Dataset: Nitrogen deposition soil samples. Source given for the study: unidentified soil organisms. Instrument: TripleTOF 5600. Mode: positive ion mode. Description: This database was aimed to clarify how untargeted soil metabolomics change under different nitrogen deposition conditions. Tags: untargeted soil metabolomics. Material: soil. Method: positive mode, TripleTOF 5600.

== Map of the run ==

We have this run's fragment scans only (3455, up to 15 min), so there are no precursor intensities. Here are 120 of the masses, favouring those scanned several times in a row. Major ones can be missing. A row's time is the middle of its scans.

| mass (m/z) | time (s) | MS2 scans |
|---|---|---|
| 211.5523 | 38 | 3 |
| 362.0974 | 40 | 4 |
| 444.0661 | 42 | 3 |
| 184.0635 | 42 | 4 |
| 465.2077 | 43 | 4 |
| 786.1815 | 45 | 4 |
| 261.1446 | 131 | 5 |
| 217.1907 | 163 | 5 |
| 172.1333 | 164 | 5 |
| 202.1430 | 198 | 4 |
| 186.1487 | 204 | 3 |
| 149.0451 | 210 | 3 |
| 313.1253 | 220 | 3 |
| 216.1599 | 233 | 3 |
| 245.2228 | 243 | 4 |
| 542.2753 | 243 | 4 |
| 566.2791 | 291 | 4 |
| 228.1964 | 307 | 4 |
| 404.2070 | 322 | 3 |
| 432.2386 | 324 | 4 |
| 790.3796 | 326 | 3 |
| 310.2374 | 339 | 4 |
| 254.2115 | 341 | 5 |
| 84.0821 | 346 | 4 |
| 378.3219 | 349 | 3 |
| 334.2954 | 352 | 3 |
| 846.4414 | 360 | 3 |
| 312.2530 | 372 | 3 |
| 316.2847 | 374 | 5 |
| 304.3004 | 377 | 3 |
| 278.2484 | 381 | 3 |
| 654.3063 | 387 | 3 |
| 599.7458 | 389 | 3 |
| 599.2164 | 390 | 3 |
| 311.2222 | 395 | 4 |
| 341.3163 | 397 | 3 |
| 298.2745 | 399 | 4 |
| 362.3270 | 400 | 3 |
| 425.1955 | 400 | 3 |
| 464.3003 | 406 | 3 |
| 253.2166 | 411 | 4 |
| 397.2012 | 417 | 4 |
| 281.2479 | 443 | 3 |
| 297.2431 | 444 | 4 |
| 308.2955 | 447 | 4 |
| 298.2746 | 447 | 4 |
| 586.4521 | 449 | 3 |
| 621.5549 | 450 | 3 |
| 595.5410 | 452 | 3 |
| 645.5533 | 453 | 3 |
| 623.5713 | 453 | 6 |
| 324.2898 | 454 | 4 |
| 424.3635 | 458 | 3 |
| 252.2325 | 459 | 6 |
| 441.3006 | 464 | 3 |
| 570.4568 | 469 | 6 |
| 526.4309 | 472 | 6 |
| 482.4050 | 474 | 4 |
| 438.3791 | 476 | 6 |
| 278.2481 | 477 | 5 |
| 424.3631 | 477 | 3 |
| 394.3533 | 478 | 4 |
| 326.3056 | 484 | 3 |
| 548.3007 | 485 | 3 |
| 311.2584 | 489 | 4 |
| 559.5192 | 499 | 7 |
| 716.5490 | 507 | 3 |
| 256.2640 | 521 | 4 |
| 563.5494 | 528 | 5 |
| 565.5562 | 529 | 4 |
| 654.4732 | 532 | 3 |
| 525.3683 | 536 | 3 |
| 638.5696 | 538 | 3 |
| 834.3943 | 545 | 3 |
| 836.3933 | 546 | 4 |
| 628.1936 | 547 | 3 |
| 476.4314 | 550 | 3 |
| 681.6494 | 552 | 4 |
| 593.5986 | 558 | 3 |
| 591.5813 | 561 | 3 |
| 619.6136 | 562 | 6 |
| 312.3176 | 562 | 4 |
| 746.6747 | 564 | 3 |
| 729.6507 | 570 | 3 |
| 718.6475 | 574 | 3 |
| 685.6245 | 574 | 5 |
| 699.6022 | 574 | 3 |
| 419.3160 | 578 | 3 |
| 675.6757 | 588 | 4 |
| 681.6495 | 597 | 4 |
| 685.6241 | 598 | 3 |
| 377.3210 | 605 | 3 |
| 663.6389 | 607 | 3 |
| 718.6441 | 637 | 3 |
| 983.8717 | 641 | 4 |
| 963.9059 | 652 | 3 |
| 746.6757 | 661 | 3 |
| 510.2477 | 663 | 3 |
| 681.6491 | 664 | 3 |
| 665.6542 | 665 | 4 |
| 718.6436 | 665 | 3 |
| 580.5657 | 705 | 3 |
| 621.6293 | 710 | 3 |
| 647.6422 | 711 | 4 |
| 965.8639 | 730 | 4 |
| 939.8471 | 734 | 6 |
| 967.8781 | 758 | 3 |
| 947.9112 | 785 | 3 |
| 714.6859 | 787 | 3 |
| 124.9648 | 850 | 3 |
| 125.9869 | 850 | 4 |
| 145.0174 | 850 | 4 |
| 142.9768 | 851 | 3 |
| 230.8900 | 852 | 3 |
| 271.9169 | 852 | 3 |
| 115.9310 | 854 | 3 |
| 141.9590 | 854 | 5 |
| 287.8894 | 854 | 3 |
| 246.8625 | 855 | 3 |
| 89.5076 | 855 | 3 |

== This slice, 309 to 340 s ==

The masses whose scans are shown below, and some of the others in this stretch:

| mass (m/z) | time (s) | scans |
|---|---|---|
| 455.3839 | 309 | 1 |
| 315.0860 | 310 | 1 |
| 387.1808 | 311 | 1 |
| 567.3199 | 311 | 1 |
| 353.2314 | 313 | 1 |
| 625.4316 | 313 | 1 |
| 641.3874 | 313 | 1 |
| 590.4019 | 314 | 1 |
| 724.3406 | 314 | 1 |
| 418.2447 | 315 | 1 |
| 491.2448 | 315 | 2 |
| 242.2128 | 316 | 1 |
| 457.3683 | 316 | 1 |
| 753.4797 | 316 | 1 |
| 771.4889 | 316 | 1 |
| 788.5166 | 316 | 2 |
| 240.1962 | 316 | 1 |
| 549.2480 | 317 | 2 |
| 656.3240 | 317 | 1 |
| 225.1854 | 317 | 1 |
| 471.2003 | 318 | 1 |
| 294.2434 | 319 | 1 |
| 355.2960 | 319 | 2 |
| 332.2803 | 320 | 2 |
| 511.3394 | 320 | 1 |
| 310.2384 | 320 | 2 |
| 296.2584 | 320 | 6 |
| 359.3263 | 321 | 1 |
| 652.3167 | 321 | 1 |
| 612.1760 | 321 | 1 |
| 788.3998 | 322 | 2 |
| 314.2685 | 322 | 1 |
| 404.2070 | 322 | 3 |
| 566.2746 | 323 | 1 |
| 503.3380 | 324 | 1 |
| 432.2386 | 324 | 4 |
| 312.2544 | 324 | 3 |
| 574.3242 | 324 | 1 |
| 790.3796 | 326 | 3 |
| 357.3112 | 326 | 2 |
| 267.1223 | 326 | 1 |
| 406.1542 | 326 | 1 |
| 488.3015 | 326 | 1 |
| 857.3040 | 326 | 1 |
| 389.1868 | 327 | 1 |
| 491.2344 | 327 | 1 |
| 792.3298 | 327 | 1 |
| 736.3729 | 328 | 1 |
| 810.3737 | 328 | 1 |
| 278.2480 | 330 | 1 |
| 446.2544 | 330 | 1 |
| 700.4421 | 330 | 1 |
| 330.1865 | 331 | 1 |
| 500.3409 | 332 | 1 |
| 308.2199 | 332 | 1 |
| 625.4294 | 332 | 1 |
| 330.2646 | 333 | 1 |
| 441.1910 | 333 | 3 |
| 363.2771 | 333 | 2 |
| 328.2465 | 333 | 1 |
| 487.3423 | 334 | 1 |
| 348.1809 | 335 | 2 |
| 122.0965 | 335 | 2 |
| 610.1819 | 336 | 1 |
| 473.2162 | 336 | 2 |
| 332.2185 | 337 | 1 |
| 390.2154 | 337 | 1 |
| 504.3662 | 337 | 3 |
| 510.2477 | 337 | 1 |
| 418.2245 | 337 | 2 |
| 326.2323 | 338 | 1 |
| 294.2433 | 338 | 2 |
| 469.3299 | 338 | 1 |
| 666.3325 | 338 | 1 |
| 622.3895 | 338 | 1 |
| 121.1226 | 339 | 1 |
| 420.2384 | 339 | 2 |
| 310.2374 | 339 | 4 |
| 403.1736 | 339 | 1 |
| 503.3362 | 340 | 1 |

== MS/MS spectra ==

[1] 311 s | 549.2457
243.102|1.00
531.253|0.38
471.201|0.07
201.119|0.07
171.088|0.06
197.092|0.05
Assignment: Ion formula probably C32H37O8+. This scan alone may not settle the call. (p = 0.76).
Possible structures for C32H36O8 [M+H]+ (probability): C=C1C(=O)OC2C1CCC(C)(O)C13C=CC(C)(C21)C1(C3)C(=O)OC2C3C(C)=CC(=O)C3=C(C)CC(OC(C)=O)C21: 0.29 | other: 0.71

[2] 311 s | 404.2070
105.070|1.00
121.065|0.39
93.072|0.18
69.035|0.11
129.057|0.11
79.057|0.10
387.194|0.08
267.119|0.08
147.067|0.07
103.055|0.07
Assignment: Ion formula C22H30NO6+; adduct and structure open. (p = 1.00)

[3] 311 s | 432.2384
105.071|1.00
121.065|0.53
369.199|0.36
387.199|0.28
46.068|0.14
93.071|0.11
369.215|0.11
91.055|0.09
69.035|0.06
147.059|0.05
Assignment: Ion formula probably C24H34NO6+. (p = 0.85)

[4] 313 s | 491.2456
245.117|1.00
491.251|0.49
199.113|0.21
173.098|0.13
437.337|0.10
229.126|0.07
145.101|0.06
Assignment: Likely formula C30H34O6 ([M+H]+, ion C30H35O6+). (p = 0.96) Class: Prenol lipids.

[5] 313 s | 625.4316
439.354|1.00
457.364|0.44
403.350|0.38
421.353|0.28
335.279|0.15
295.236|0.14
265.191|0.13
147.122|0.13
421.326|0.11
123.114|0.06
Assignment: Ion formula probably C35H61O9+. Some main peaks are unassigned, so the spectrum may be mixed.

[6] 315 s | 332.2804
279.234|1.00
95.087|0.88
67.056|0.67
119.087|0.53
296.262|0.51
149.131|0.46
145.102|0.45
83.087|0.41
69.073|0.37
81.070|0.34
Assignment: Ion formula probably C18H38NO4+. This scan alone may not settle the call. (p = 0.90)

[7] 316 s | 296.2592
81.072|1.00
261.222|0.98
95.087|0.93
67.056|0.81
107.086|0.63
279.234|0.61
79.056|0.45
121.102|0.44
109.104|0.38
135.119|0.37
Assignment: Ion formula C18H34NO2+; adduct and structure open. (p = 0.98)

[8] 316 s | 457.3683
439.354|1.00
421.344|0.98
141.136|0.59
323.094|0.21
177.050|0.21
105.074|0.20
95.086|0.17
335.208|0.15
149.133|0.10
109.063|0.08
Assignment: Ion formula C30H49O3+; adduct and structure open.

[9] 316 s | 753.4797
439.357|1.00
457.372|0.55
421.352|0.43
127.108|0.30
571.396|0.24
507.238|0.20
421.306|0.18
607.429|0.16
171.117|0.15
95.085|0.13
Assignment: Ion formula probably C41H69O12+. (p = 0.80)

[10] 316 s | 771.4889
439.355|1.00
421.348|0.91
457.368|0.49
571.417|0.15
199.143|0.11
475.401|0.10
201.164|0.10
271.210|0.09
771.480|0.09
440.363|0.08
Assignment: Likely formula C41H70O13 ([M+H]+, ion C41H71O13+). (p = 0.81)

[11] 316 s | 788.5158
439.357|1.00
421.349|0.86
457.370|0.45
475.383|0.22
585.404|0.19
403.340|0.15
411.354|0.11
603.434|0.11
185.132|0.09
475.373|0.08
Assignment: Appears at about the same time as scan 10, and the two masses fit one molecule, C41H70O13, as [M+H]+ there and [M+NH4]+ here. The ion is then C41H74NO13+.

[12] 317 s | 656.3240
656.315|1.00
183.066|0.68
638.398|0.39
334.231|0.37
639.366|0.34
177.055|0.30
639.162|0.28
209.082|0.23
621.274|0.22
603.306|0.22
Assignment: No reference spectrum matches. No formula scored well.

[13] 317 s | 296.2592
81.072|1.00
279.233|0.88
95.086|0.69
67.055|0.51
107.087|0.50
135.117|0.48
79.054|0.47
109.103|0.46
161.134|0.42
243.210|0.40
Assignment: Ion formula C18H34NO2+; adduct and structure open. (p = 0.98)

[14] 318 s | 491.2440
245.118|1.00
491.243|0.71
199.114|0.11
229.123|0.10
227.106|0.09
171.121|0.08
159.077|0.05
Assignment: Likely formula C30H34O6 ([M+H]+, ion C30H35O6+). (p = 0.94) Class: Prenol lipids.

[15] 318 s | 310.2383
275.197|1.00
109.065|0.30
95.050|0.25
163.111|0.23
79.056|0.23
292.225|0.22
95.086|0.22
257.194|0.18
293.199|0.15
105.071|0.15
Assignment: Ion formula C18H32NO3+; adduct and structure open.

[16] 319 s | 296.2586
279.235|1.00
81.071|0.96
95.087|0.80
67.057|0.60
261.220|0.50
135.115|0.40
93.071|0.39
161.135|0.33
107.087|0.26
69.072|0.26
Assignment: Ion formula C18H34NO2+; adduct and structure open. This scan alone may not settle the call.

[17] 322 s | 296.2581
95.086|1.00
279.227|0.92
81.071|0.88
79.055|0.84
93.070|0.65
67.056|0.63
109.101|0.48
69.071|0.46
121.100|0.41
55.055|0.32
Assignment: Ion formula C18H34NO2+; adduct and structure open. (p = 0.99)

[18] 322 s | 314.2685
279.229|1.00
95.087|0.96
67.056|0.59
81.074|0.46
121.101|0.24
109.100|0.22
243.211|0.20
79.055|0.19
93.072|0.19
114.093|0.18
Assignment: Ion formula C18H36NO3+; adduct and structure open. This scan alone may not settle the call.

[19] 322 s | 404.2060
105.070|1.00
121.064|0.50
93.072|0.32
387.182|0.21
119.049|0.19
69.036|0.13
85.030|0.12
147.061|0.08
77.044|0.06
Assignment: Ion formula C22H30NO6+; adduct and structure open. (p = 1.00)

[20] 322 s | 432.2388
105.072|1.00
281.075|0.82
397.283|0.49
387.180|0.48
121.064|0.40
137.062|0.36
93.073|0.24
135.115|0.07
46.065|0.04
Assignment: Ion formula C24H34NO6+; adduct and structure open. This scan alone may not settle the call. Some main peaks are unassigned, so the spectrum may be mixed.

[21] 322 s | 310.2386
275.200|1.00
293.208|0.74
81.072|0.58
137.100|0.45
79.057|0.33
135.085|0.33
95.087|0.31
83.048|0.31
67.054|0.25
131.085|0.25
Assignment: Ion formula C18H32NO3+; adduct and structure open.

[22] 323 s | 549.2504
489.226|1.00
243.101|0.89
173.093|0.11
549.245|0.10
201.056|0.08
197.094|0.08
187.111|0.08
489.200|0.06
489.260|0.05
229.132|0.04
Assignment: Likely formula C32H36O8 ([M+H]+, ion C32H37O8+). (p = 0.75). Class: Prenol lipids.
Possible structures for C32H36O8 [M+H]+ (probability): C=C1C(=O)OC2C1CCC(C)(O)C13C=CC(C)(C21)C1(C3)C(=O)OC2C3C(C)=CC(=O)C3=C(C)CC(OC(C)=O)C21: 0.41 | other: 0.59

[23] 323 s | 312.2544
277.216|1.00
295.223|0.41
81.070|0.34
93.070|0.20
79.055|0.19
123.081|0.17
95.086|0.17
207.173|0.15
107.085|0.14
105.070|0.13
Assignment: Ion formula C18H34NO3+; adduct and structure open. (p = 1.00)

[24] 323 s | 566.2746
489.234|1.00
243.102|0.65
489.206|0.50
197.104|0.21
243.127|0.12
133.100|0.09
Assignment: Ion formula probably C32H40NO8+. Another ion of the same compound would help confirm this. (p = 0.78)

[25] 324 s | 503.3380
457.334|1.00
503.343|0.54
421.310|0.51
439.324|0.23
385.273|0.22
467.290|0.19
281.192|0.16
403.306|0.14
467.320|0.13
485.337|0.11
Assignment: Ion formula probably C30H47O6+. (p = 0.83)

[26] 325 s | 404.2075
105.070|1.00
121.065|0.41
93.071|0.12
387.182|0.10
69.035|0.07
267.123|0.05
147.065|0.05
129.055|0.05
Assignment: Ion formula C22H30NO6+; adduct and structure open. (p = 1.00)

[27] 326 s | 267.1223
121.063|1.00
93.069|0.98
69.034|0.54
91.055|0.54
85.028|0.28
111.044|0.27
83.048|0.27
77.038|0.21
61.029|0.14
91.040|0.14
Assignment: Ion formula C14H19O5+; adduct and structure open. (p = 1.00).
Possible structures for C14H20O6 [M+H-H2O]+ (probability): Cc1ccc(C2OC(CO)C(O)C(C(O)CO)O2)cc1: 0.06 | Cc1ccc(C2OCC(O)C(C(O)C(O)CO)O2)cc1: 0.06 | other: 0.88

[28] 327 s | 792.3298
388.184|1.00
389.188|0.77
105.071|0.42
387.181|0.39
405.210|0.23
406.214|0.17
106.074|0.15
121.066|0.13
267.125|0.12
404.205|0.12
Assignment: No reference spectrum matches. No formula scored well. Small ions: 121.066 C8H9O+, 105.071 C8H9+.

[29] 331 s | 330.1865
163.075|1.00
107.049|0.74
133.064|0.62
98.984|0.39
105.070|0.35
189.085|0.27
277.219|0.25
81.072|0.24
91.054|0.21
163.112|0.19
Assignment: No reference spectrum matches. No formula scored well.

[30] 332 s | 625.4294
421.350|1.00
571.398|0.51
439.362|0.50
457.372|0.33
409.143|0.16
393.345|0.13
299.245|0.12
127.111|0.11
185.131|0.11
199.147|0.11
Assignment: Ion formula probably C35H61O9+. (p = 0.74).
Possible structures for C35H60O9 [M+H]+ (probability): CC(CCC(O)C(C)(C)O)C1C(O)CC2(C)C3CC(O)C4C(C)(C)C(OC5OCC(O)C(O)C5O)CCC45CC35CCC12C: 0.13 | CC(CCC(O)C(C)(C)O)C1C(O)CC2(C)C3CC(OC4OCC(O)C(O)C4O)C4C(C)(C)C(O)CCC45CC35CCC12C: 0.06 | CC(CCC(O)C(C)(C)O)C1C(O)C(O)C2(C)C3CCC4C(C)(C)C(OC5OCC(O)C(O)C5O)CCC45CC35CCC12C: 0.04 | other: 0.77

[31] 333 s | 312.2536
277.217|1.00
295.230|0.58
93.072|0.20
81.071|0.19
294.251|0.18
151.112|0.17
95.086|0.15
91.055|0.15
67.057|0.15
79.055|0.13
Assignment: Ion formula C18H34NO3+; adduct and structure open. (p = 1.00)

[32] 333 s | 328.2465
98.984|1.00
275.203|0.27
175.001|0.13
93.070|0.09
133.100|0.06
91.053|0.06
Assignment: Likely formula C18H30O4 ([M+NH4]+, ion C18H34NO4+). Some main peaks are unassigned, so the spectrum may be mixed.

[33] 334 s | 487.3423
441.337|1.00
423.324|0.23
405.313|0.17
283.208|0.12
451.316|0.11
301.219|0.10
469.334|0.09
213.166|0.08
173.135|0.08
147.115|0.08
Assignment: Likely formula C30H46O5 ([M+H]+, ion C30H47O5+). (p = 0.93)

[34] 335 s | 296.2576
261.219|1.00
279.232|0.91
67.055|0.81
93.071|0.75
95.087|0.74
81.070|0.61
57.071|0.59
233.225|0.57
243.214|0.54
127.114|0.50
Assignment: Ion formula C18H34NO2+; adduct and structure open. (p = 1.00)

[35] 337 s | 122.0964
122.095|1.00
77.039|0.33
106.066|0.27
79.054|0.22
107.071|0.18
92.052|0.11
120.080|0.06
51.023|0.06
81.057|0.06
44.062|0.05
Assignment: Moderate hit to 2,4-Dimethylaniline, Cc1ccc(N)c(C)c1; C8H11N as [M+H]+. The formula is firmer than the structure. Alternative with the same formula: N-methylbenzylamine (CNCc1ccccc1). Class: Benzene and substituted derivatives.

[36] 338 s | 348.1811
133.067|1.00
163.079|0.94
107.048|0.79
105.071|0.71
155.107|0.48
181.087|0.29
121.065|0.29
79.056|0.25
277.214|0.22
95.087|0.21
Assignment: Likely formula C19H22O5 ([M+NH4]+, ion C19H26NO5+). (p = 0.71).
Possible structures for C19H22O5 [M+NH4]+ (probability): OCC(O)COc1ccc(Cc2ccc(OCC3CO3)cc2)cc1: 0.09 | OCC(O)COc1ccccc1Cc1ccccc1OCC1CO1: 0.06 | OCC(O)COc1ccccc1Cc1ccc(OCC2CO2)cc1: 0.05 | other: 0.80

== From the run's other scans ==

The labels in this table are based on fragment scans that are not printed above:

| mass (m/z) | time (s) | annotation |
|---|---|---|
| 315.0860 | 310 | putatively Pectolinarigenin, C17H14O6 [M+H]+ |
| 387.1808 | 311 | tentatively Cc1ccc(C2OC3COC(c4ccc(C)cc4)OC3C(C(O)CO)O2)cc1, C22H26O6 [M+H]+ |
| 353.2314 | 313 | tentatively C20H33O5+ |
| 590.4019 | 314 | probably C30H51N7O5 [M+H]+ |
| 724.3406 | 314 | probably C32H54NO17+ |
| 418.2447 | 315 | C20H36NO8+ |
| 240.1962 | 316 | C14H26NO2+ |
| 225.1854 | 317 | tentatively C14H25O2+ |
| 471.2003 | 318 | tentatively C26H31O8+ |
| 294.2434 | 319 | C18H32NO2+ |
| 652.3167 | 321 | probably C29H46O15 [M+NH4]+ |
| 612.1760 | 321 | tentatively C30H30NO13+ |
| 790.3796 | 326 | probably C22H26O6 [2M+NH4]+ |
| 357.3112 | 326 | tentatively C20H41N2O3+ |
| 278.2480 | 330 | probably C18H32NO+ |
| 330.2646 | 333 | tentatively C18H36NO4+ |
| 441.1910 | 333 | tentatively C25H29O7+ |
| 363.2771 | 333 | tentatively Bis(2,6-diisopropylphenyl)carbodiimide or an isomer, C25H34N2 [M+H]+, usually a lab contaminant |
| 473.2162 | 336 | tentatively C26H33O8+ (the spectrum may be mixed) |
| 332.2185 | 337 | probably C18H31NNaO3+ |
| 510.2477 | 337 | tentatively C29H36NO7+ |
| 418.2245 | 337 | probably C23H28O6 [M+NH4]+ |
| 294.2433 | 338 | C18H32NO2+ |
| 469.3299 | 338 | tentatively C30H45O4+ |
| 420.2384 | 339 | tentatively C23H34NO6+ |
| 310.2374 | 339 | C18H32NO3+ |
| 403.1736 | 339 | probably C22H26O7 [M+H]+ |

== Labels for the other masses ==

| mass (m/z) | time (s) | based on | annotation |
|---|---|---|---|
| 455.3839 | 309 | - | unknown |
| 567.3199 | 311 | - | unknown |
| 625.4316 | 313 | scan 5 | tentatively C35H61O9+ (the spectrum may be mixed) |
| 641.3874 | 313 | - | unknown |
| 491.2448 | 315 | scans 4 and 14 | probably C30H34O6 [M+H]+ |
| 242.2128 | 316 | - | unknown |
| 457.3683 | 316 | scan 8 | probably C30H49O3+ |
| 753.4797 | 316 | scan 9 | tentatively C41H69O12+ |
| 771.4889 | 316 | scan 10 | probably C41H70O13 [M+H]+ |
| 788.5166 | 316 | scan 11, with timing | probably [M+NH4]+ of the molecule that gives 771.4889 (C41H70O13) |
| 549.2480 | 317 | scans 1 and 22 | probably C32H36O8 [M+H]+ |
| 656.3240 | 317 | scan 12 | unknown |
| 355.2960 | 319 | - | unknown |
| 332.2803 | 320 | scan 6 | tentatively C18H38NO4+ |
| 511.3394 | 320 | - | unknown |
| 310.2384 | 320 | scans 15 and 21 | probably C18H32NO3+ |
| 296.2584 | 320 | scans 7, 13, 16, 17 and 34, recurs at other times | C18H34NO2+ (perhaps background, or a peak's tail) |
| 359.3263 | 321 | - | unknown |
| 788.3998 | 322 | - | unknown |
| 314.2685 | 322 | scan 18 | probably C18H36NO3+ |
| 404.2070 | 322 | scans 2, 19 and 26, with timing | probably [M+NH4]+ of the molecule that gives 790.3796 (C22H26O6) |
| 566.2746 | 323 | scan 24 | tentatively C32H40NO8+ |
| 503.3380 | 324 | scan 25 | tentatively C30H47O6+ |
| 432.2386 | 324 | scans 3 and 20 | tentatively C24H34NO6+ |
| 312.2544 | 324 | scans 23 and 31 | C18H34NO3+ |
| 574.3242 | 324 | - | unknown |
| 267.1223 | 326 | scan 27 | C14H19O5+ |
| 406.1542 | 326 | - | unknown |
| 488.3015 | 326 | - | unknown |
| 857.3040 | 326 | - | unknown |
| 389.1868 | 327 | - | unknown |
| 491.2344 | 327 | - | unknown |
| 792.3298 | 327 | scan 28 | unknown |
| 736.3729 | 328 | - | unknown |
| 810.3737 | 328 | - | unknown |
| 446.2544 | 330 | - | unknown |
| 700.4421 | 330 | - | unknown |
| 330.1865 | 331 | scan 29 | unknown |
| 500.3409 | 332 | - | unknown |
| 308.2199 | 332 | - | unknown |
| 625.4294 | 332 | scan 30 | tentatively C35H61O9+ |
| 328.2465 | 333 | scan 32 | probably C18H30O4 [M+NH4]+ (the spectrum may be mixed) |
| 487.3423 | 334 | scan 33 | probably C30H46O5 [M+H]+ |
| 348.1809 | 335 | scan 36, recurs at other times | probably C19H22O5 [M+NH4]+ (perhaps background, or a peak's tail) |
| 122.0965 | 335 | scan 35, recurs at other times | tentatively 2,4-Dimethylaniline or an isomer, C8H11N [M+H]+ (perhaps background, or a peak's tail) |
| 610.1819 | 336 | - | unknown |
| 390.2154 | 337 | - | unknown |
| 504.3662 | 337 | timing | probably [M+NH4]+ of the molecule that gives 487.3423 (C30H46O5) |
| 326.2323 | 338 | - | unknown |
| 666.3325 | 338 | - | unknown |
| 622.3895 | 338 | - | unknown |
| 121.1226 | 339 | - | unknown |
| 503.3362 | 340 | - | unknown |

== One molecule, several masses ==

- At 316 s, 2 masses probably come from one molecule, C41H70O13: 771.4889 [M+H]+ and 788.5166 [M+NH4]+.
- At 326 s, 2 masses probably come from one molecule, C22H26O6: 790.3796 [2M+NH4]+ and 404.2070 [M+NH4]+.
- At 334 s, 2 masses probably come from one molecule, C30H46O5: 487.3423 [M+H]+ and 504.3662 [M+NH4]+.